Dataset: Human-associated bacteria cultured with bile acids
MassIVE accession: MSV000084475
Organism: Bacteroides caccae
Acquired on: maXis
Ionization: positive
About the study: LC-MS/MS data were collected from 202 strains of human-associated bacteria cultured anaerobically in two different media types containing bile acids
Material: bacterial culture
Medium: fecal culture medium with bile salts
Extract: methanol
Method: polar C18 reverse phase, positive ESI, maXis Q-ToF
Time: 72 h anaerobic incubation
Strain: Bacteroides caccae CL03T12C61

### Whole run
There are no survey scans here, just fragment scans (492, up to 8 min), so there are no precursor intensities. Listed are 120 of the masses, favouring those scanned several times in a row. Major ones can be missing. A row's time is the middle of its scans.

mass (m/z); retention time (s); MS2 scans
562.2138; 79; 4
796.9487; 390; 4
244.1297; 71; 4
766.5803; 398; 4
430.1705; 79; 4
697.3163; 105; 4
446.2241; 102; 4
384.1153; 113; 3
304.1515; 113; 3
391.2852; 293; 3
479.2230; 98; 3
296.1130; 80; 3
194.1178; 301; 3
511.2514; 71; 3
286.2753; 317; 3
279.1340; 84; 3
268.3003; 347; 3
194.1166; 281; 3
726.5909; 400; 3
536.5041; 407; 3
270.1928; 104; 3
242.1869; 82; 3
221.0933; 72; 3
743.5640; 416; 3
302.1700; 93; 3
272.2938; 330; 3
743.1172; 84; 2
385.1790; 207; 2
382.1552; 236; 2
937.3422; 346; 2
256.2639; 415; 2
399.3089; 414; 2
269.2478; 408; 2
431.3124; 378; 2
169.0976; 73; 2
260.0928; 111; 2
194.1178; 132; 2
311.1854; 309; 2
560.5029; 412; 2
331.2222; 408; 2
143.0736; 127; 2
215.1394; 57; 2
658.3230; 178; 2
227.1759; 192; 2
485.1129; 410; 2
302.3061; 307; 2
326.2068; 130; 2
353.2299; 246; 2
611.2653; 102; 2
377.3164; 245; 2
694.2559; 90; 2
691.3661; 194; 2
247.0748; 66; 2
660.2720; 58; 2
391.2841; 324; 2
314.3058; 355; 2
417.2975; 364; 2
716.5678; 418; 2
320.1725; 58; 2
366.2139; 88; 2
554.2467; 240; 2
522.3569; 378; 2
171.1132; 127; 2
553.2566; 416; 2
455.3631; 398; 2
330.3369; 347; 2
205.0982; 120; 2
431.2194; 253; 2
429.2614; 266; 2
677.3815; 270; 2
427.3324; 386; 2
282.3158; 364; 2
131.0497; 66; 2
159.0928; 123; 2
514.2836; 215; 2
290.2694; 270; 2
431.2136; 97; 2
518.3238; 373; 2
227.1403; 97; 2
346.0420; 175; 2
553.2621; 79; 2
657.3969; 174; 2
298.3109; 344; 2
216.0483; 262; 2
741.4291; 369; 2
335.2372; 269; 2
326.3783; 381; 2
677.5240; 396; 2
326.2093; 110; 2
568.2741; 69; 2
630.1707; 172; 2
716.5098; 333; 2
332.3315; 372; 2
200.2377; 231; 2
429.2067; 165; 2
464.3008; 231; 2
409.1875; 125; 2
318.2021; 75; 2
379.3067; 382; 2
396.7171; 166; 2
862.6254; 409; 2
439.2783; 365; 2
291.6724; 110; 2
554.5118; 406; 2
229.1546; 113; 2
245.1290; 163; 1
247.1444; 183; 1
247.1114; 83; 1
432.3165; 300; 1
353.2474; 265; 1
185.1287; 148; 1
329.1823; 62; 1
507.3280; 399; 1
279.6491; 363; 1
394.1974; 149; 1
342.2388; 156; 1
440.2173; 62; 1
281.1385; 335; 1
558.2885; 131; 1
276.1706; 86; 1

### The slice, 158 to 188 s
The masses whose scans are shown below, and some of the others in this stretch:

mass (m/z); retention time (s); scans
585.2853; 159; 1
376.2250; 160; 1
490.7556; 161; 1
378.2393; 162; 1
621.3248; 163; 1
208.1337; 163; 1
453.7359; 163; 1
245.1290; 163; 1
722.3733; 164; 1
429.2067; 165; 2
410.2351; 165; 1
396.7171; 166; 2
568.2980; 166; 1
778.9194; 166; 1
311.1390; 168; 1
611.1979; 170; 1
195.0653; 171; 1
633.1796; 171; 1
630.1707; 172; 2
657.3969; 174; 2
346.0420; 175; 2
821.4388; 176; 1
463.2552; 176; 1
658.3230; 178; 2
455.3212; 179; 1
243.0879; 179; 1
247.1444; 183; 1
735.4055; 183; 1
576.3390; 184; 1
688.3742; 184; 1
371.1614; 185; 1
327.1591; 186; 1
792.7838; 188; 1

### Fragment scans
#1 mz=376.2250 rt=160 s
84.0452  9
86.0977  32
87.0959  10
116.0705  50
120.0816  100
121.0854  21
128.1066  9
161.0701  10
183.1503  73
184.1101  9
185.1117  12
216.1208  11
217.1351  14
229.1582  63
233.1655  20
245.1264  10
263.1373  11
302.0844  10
Best ion formula, uncertain: C20H30N3O4+. This scan alone may not settle the call. Confidence 0.77.
Annotated peaks:
  84.0452: C4H6NO+
  116.0705: C5H10NO2+
  120.0816: C8H10N+
  128.1066: C7H14NO+
  183.1503: C10H19N2O+
  217.1351: C13H17N2O+
  233.1655: C14H21N2O+

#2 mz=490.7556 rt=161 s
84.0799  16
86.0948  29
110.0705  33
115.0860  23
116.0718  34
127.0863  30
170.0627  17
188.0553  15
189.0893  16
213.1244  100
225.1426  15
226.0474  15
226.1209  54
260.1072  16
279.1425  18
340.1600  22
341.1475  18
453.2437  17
Small ions: 116.0718 C5H10NO2+, 115.0860 C5H11N2O+. No formula scored well. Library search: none.

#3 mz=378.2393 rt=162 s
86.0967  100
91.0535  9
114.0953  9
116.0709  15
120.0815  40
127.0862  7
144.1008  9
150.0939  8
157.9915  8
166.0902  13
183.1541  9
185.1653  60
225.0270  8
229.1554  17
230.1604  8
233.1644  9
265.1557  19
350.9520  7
Ion C20H32N3O4+, likely [M+H]+ of C20H31N3O4; structure open. Confidence 0.81.
Annotated peaks:
  86.0967: C5H12N+
  91.0535: C7H7+
  116.0709: C5H10NO2+
  120.0815: C8H10N+
  127.0862: C6H11N2O+
  185.1653: C10H21N2O+
  229.1554: C11H21N2O3+
  233.1644: C14H21N2O+
  265.1557: C14H21N2O3+
Possible structures for C20H31N3O4 [M+H]+ (probability):
  Leu-Val-Phe, CC(C)CC(N)C(=O)NC(C(=O)NC(Cc1ccccc1)C(=O)O)C(C)C 0.15
  Val-Leu-Phe, CC(C)CC(NC(=O)C(N)C(C)C)C(=O)NC(Cc1ccccc1)C(=O)O 0.08
  Ile-Val-Phe, CCC(C)C(N)C(=O)NC(C(=O)NC(Cc1ccccc1)C(=O)O)C(C)C 0.07
  Val-Ile-Phe, CCC(C)C(NC(=O)C(N)C(C)C)C(=O)NC(Cc1ccccc1)C(=O)O 0.05
  other 0.65

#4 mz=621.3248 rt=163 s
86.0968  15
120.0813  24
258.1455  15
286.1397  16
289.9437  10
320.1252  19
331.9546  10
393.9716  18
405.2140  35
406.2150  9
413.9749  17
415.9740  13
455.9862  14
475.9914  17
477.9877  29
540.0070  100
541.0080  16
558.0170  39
Ion C29H45N6O9+, likely [M+H]+ of C29H44N6O9; structure open. Some main peaks are unassigned, so the spectrum may be mixed.

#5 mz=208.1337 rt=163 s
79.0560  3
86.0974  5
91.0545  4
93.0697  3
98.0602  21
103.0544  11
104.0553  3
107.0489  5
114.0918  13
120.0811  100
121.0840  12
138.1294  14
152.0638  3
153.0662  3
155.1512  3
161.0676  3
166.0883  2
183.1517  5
Ion formula C12H18NO2+; adduct and structure open. Confidence 1.00. Class: Carboxylic acids and derivatives.
Annotated peaks:
  86.0974: C5H12N+
  91.0545: C7H7+
  98.0602: C5H8NO+
  103.0544: C8H7+
  107.0489: C7H7O+
  114.0918: C6H12NO+ loss of C6H6O
  120.0811: C8H10N+ loss of C4H8O2

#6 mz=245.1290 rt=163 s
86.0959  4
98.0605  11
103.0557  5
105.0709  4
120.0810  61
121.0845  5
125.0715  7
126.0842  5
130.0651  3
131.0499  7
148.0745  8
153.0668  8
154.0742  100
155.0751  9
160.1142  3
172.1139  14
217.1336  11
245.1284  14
Ion formula C14H17N2O2+; adduct and structure open. Confidence 1.00.
Annotated peaks:
  98.0605: C5H8NO+
  120.0810: C8H10N+
  125.0715: C6H9N2O+
  131.0499: C9H7O+
  153.0668: C7H9N2O2+ loss of C7H8
  154.0742: C7H10N2O2+•
  217.1336: C13H17N2O+ loss of CO
  245.1284: C14H17N2O2+ precursor

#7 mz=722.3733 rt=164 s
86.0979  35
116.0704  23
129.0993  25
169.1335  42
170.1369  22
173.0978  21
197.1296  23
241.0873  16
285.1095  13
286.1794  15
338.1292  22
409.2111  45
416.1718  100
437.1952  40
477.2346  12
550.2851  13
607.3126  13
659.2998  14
Small ions: 116.0704 C5H10NO2+. No formula scored well. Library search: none.

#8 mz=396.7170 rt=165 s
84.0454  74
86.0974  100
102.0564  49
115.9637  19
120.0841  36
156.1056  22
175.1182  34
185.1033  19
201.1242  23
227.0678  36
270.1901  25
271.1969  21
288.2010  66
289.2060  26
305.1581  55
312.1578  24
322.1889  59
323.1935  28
Small ions: 86.0974 C5H12N+, 84.0454 C4H6NO+. Often a marker: 86.0974 (leucine or isoleucine immonium), 84.0454 (glutamate or glutamine fragment); isomers are possible. No formula scored well. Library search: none.

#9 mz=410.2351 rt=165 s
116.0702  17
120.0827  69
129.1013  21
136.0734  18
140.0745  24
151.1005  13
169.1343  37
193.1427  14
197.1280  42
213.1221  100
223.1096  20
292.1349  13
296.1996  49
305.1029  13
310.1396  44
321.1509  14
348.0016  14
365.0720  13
Small ions: 169.1343 C9H17N2O+, 116.0702 C5H10NO2+. No formula scored well. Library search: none.

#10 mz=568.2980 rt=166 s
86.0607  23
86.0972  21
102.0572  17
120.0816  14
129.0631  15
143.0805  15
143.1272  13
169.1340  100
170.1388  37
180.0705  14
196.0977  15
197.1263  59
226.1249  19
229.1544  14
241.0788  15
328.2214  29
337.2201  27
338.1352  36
Best ion formula, uncertain: C26H42N5O9+. Confidence 0.82.
Annotated peaks:
  86.0607: C4H8NO+
  86.0972: C5H12N+
  120.0816: C8H10N+
  169.1340: C9H17N2O+
  196.0977: C10H14NO3+
  229.1544: C11H21N2O3+
  241.0788: C5H13N4O7+
  328.2214: C11H30N5O6+
  338.1352: C15H20N3O6+

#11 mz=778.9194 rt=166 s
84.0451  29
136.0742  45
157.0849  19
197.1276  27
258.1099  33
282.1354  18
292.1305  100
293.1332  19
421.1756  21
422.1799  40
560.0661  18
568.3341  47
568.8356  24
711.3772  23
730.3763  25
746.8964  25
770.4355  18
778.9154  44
Losses from the precursor: CH4O to 746.8964. Small ions: 84.0451 C4H6NO+. Often a marker: 84.0451 (glutamate or glutamine fragment); isomers are possible. No formula scored well. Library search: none.

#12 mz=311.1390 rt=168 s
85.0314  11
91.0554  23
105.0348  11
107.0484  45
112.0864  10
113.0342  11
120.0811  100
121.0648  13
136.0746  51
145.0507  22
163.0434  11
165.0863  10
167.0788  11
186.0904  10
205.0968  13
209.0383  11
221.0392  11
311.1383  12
Ion C18H19N2O3+, likely [M+H]+ of C18H18N2O3; structure open.

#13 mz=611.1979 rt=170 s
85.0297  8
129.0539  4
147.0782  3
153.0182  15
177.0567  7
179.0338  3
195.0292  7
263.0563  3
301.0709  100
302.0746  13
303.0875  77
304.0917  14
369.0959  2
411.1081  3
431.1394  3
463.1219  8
Likely Hesperidin, COc1ccc(C2CC(=O)c3c(O)cc(OC4OC(COC5OC(C)C(O)C(O)C5O)C(O)C(O)C4O)cc3O2)cc1O or a close isomer (C28H34O15, [M+H]+). Confidence 0.87. Class: Flavonoids.
Annotated peaks:
  153.0182: C7H5O4+
  195.0292: C9H7O5+
  301.0709: C16H13O6+
  303.0875: C16H15O6+
  463.1219: C22H23O11+
Possible structures for C28H34O15 [M+H]+ (probability):
  Hesperidin, COc1ccc(C2CC(=O)c3c(O)cc(OC4OC(COC5OC(C)C(O)C(O)C5O)C(O)C(O)C4O)cc3O2)cc1O 0.42
  Neohesperidin, COc1ccc(C2CC(=O)c3c(O)cc(OC4OC(CO)C(O)C(O)C4OC4OC(C)C(O)C(O)C4O)cc3O2)cc1O 0.11
  other 0.47

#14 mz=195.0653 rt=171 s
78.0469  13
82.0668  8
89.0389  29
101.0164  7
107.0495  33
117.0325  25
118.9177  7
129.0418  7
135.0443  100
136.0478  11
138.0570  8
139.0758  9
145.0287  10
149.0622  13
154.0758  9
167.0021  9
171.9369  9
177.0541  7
Ion C10H11O4+, likely [M+H]+ of C10H10O4; structure open. Confidence 0.72.
Annotated peaks:
  78.0469: C6H6+•
  89.0389: C7H5+
  107.0495: C7H7O+ loss of C3H4O3
  135.0443: C8H7O2+ loss of C2H4O2
  139.0758: C8H11O2+ loss of C2O2
  145.0287: C9H5O2+
  177.0541: C10H9O3+ loss of H2O

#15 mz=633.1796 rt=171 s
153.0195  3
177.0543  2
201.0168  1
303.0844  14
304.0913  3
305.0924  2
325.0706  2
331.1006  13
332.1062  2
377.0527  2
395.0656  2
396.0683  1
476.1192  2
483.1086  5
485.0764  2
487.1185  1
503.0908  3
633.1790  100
Appears at about the same time as scan 13, and together they fit one molecule, C28H34O15, as [M+H]+ there and [M+Na]+ here. From this scan alone: Likely Neohesperidin, COc1ccc(C2CC(=O)c3c(O)cc(OC4OC(CO)C(O)C(O)C4OC4OC(C)C(O)C(O)C4O)cc3O2)cc1O or a close isomer (C28H34O15, [M+Na]+). Confidence 0.85.
Annotated peaks:
  153.0195: C7H5O4+
  177.0543: C10H9O3+
  201.0168: C9H6NaO4+
  303.0844: C14H16NaO6+
  304.0913: C14H17NaO6+•
  331.1006: C12H20NaO9+
  476.1192: C19H24O14+•
  633.1790: C28H34NaO15+ precursor
Possible structures for C28H34O15 [M+Na]+ (probability):
  Neohesperidin, COc1ccc(C2CC(=O)c3c(O)cc(OC4OC(CO)C(O)C(O)C4OC4OC(C)C(O)C(O)C4O)cc3O2)cc1O 0.09
  Hesperidin, COc1ccc(C2CC(=O)c3c(O)cc(OC4OC(COC5OC(C)C(O)C(O)C5O)C(O)C(O)C4O)cc3O2)cc1O 0.06
  COc1cc(C2CC(=O)c3c(O)cc(OC4OC(CO)C(O)C(O)C4OC4OC(C)C(O)C(O)C4O)cc3O2)ccc1O 0.06
  COc1ccc(C=CC(=O)c2c(O)cc(OC3OC(CO)C(O)C(O)C3OC3OC(C)C(O)C(O)C3O)cc2O)cc1O 0.06
  Clematin, COc1cc(C2CC(=O)c3c(O)cc(OC4OC(COC5OC(C)C(O)C(O)C5O)C(O)C(O)C4O)cc3O2)ccc1O 0.04
  other 0.69

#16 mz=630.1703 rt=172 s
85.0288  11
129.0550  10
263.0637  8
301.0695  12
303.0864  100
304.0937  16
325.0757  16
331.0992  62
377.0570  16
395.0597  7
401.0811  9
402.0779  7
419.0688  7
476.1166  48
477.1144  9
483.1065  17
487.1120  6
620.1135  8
Small ions: 129.0550 C6H9O3+, 85.0288 C4H5O2+. No formula scored well. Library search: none.

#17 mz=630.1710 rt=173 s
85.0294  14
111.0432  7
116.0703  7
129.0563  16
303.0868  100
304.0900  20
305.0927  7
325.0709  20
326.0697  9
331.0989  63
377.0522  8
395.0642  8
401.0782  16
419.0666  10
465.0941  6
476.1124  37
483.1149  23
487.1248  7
Small ions: 116.0703 C5H10NO2+, 85.0294 C4H5O2+. No formula scored well. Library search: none.

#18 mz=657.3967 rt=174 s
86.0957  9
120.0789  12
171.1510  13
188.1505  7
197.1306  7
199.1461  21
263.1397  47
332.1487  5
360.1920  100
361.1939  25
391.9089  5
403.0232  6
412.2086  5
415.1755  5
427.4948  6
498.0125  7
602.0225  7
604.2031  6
Best ion formula, uncertain: C34H53N6O7+. Confidence 0.58.
Annotated peaks:
  86.0957: C5H12N+
  188.1505: C7H18N5O+
  263.1397: C14H19N2O3+
  360.1920: C19H26N3O4+
  412.2086: C19H30N3O7+
Possible structures for C34H52N6O7 [M+H]+ (probability):
  CC(C)C(N)C(=O)NC(C(=O)NC(C(=O)N1CCCC1C(=O)N1CCCC1C(=O)NC(Cc1ccccc1)C(=O)O)C(C)C)C(C)C 0.22
  other 0.78

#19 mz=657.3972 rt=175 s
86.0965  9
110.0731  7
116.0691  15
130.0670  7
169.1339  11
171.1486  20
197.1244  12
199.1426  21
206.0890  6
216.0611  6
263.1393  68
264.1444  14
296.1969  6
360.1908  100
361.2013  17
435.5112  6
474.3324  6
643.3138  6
Ion C34H53N6O7+, likely [M+H]+ of C34H52N6O7; structure open. Confidence 0.77.
Annotated peaks:
  86.0965: C5H12N+
  169.1339: C9H17N2O+
  197.1244: C5H17N4O4+
  206.0890: C5H12N5O4+
  216.0611: C7H10N3O5+
  263.1393: C14H19N2O3+
  296.1969: C15H26N3O3+
Possible structures for C34H52N6O7 [M+H]+ (probability):
  CC(C)C(N)C(=O)NC(C(=O)NC(C(=O)N1CCCC1C(=O)N1CCCC1C(=O)NC(Cc1ccccc1)C(=O)O)C(C)C)C(C)C 0.32
  other 0.68

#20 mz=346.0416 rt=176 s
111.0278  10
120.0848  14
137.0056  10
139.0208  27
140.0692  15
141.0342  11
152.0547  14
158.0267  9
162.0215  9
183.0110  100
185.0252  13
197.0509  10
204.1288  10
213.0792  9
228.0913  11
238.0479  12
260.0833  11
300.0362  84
Losses from the precursor: CH2O2 to 300.0362. No formula scored well. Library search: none.

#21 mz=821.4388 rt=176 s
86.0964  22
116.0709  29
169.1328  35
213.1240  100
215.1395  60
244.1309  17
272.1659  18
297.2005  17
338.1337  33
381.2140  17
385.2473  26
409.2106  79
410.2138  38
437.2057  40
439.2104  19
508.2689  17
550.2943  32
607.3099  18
Ion C38H61N8O12+, likely [M+H]+ of C38H60N8O12; structure open. This scan alone may not settle the call. Confidence 0.80.
Annotated peaks:
  86.0964: C5H12N+
  116.0709: C5H10NO2+
  213.1240: C10H17N2O3+
  215.1395: C10H19N2O3+
  272.1659: C17H22NO2+
  297.2005: C8H25N8O4+
Possible structures for C38H60N8O12 [M+H]+ (probability):
  CC(C)CC(NC(=O)C(NC(=O)C1CCCN1C(=O)C(CCC(=O)O)NC(=O)C1CCC(=O)N1)C(C)C)C(=O)NCC(=O)N1CCCC1C(=O)NC(C(=O)O)C(C)C (in silico) 0.14
  other 0.86

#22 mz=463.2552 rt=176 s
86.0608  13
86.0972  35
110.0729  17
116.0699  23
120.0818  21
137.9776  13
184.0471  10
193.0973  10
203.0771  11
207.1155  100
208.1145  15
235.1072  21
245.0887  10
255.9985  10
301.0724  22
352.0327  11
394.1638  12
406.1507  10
Best ion formula, uncertain: C23H35N4O6+.

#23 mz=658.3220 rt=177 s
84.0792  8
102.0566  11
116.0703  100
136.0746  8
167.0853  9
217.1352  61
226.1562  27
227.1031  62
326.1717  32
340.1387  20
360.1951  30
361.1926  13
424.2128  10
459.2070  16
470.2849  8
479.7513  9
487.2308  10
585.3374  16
Small ions: 116.0703 C5H10NO2+. No formula scored well. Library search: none.

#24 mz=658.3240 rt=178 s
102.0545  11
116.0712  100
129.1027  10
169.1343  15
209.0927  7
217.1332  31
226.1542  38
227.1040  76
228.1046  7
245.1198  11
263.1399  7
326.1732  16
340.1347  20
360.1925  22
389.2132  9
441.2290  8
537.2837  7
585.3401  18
Small ions: 169.1343 C9H17N2O+, 129.1027 C6H13N2O+, 116.0712 C5H10NO2+, 102.0545 C4H8NO2+. No formula scored well. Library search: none.

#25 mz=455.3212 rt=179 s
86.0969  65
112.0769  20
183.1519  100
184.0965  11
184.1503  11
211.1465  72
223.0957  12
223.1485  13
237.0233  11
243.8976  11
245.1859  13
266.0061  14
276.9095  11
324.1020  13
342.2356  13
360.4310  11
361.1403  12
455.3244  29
Ion formula C23H43N4O5+; adduct and structure open. This scan alone may not settle the call.

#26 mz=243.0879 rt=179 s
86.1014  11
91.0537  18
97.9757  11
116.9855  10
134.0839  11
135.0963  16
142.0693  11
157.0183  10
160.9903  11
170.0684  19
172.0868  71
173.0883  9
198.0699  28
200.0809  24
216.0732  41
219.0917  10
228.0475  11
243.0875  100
[M+H]+ of C12H10N4O2; best candidate, uncertain: lumichrome, Cc1cc2nc3[nH]c(=O)[nH]c(=O)c3nc2cc1C.

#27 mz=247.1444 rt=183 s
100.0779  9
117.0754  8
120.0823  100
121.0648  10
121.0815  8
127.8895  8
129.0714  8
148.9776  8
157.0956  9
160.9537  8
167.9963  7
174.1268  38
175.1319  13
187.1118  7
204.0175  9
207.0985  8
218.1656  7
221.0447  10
Best ion formula, uncertain: C14H19N2O2+.

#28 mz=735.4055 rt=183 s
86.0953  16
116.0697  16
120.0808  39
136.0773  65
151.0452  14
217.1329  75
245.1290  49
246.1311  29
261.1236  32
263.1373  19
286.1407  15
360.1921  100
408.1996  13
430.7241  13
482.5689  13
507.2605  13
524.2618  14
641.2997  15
[M+H]+ of C39H54N6O8; a weak lead is CC(C)CC(N)C(=O)NC(C(=O)NC(Cc1ccc(O)cc1)C(=O)N1CCCC1C(=O)NC(Cc1ccccc1)C(=O)N1CCCC1C(=O)O)C(C)C or something close to it. This scan alone may not settle the call. Confidence 0.51.
Annotated peaks:
  120.0808: C8H10N+
  245.1290: C14H17N2O2+
  261.1236: C14H17N2O3+
  286.1407: C12H20N3O5+
  360.1921: C19H26N3O4+
  507.2605: C28H35N4O5+
Possible structures for C39H54N6O8 [M+H]+ (probability):
  CC(C)CC(N)C(=O)NC(C(=O)NC(Cc1ccc(O)cc1)C(=O)N1CCCC1C(=O)NC(Cc1ccccc1)C(=O)N1CCCC1C(=O)O)C(C)C 0.31
  other 0.69

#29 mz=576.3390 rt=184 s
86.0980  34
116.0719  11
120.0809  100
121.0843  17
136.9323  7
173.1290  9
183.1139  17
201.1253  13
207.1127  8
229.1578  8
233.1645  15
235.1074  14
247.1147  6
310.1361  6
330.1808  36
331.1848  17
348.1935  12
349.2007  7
Ion C29H46N5O7+, likely [M+H]+ of C29H45N5O7; structure open. Confidence 0.95.
Annotated peaks:
  120.0809: C8H10N+
  173.1290: C8H17N2O2+
  183.1139: C9H15N2O2+
  201.1253: C12H15N3+•
  207.1127: C11H15N2O2+
  233.1645: C14H21N2O+
  235.1074: C12H15N2O3+
  330.1808: C18H24N3O3+
  348.1935: C18H26N3O4+
  349.2007: C20H29O5+
Possible structures for C29H45N5O7 [M+H]+ (probability):
  CCC(C)C(NC(=O)C(CC(C)C)NC(=O)C(CO)NC(=O)C(N)Cc1ccccc1)C(=O)N1CCCC1C(=O)O (in silico) 0.06
  CCC(C)C(NC(=O)C(N)Cc1ccccc1)C(=O)NC(CO)C(=O)NC(C(=O)N1CCCC1C(=O)O)C(C)CC (in silico) 0.04
  other 0.90

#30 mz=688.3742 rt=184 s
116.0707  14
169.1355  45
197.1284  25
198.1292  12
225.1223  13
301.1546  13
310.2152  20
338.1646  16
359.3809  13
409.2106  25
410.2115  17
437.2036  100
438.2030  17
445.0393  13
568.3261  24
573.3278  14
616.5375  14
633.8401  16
Small ions: 116.0707 C5H10NO2+. No formula scored well. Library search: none.

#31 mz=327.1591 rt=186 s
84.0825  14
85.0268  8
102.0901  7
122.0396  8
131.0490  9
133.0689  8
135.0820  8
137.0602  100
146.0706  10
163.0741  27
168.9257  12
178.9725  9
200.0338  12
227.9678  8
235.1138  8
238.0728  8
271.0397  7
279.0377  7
No formula scored well. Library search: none.

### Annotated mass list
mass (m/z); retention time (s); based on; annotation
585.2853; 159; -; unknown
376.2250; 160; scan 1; tentatively C20H30N3O4+
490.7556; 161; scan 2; unknown
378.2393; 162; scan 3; probably C20H31N3O4 [M+H]+
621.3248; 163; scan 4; probably C29H44N6O9 [M+H]+ (the spectrum may be mixed)
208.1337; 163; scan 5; C12H18NO2+
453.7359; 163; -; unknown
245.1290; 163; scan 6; C14H17N2O2+
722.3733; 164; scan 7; unknown
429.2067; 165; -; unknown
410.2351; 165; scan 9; unknown
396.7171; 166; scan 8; unknown
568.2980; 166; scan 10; tentatively C26H42N5O9+
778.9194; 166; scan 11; unknown
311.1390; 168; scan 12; probably C18H18N2O3 [M+H]+
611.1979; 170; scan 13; likely Hesperidin or an isomer, C28H34O15 [M+H]+
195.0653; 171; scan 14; probably C10H10O4 [M+H]+
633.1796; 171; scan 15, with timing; likely Neohesperidin or an isomer, C28H34O15 [M+Na]+, though it may just be [M+Na]+ of the molecule that gives 611.1979 (likely Hesperidin or an isomer)
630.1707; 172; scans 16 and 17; unknown
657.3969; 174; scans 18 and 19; probably C34H52N6O7 [M+H]+
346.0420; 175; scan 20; unknown
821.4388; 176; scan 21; probably C38H60N8O12 [M+H]+
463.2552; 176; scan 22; tentatively C23H35N4O6+
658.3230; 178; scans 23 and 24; unknown
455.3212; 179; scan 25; probably C23H43N4O5+
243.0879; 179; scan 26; tentatively lumichrome, C12H10N4O2 [M+H]+
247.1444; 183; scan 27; tentatively C14H19N2O2+
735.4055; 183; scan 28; tentatively CC(C)CC(N)C(=O)NC(C(=O)NC(Cc1ccc(O)cc1)C(=O)N1CCCC1C(=O)NC(Cc1ccccc1)C(=O)N1CCCC1C(=O)O)C(C)C or an isomer, C39H54N6O8 [M+H]+
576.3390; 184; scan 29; probably C29H45N5O7 [M+H]+
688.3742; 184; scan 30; unknown
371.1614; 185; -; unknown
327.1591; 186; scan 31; unknown
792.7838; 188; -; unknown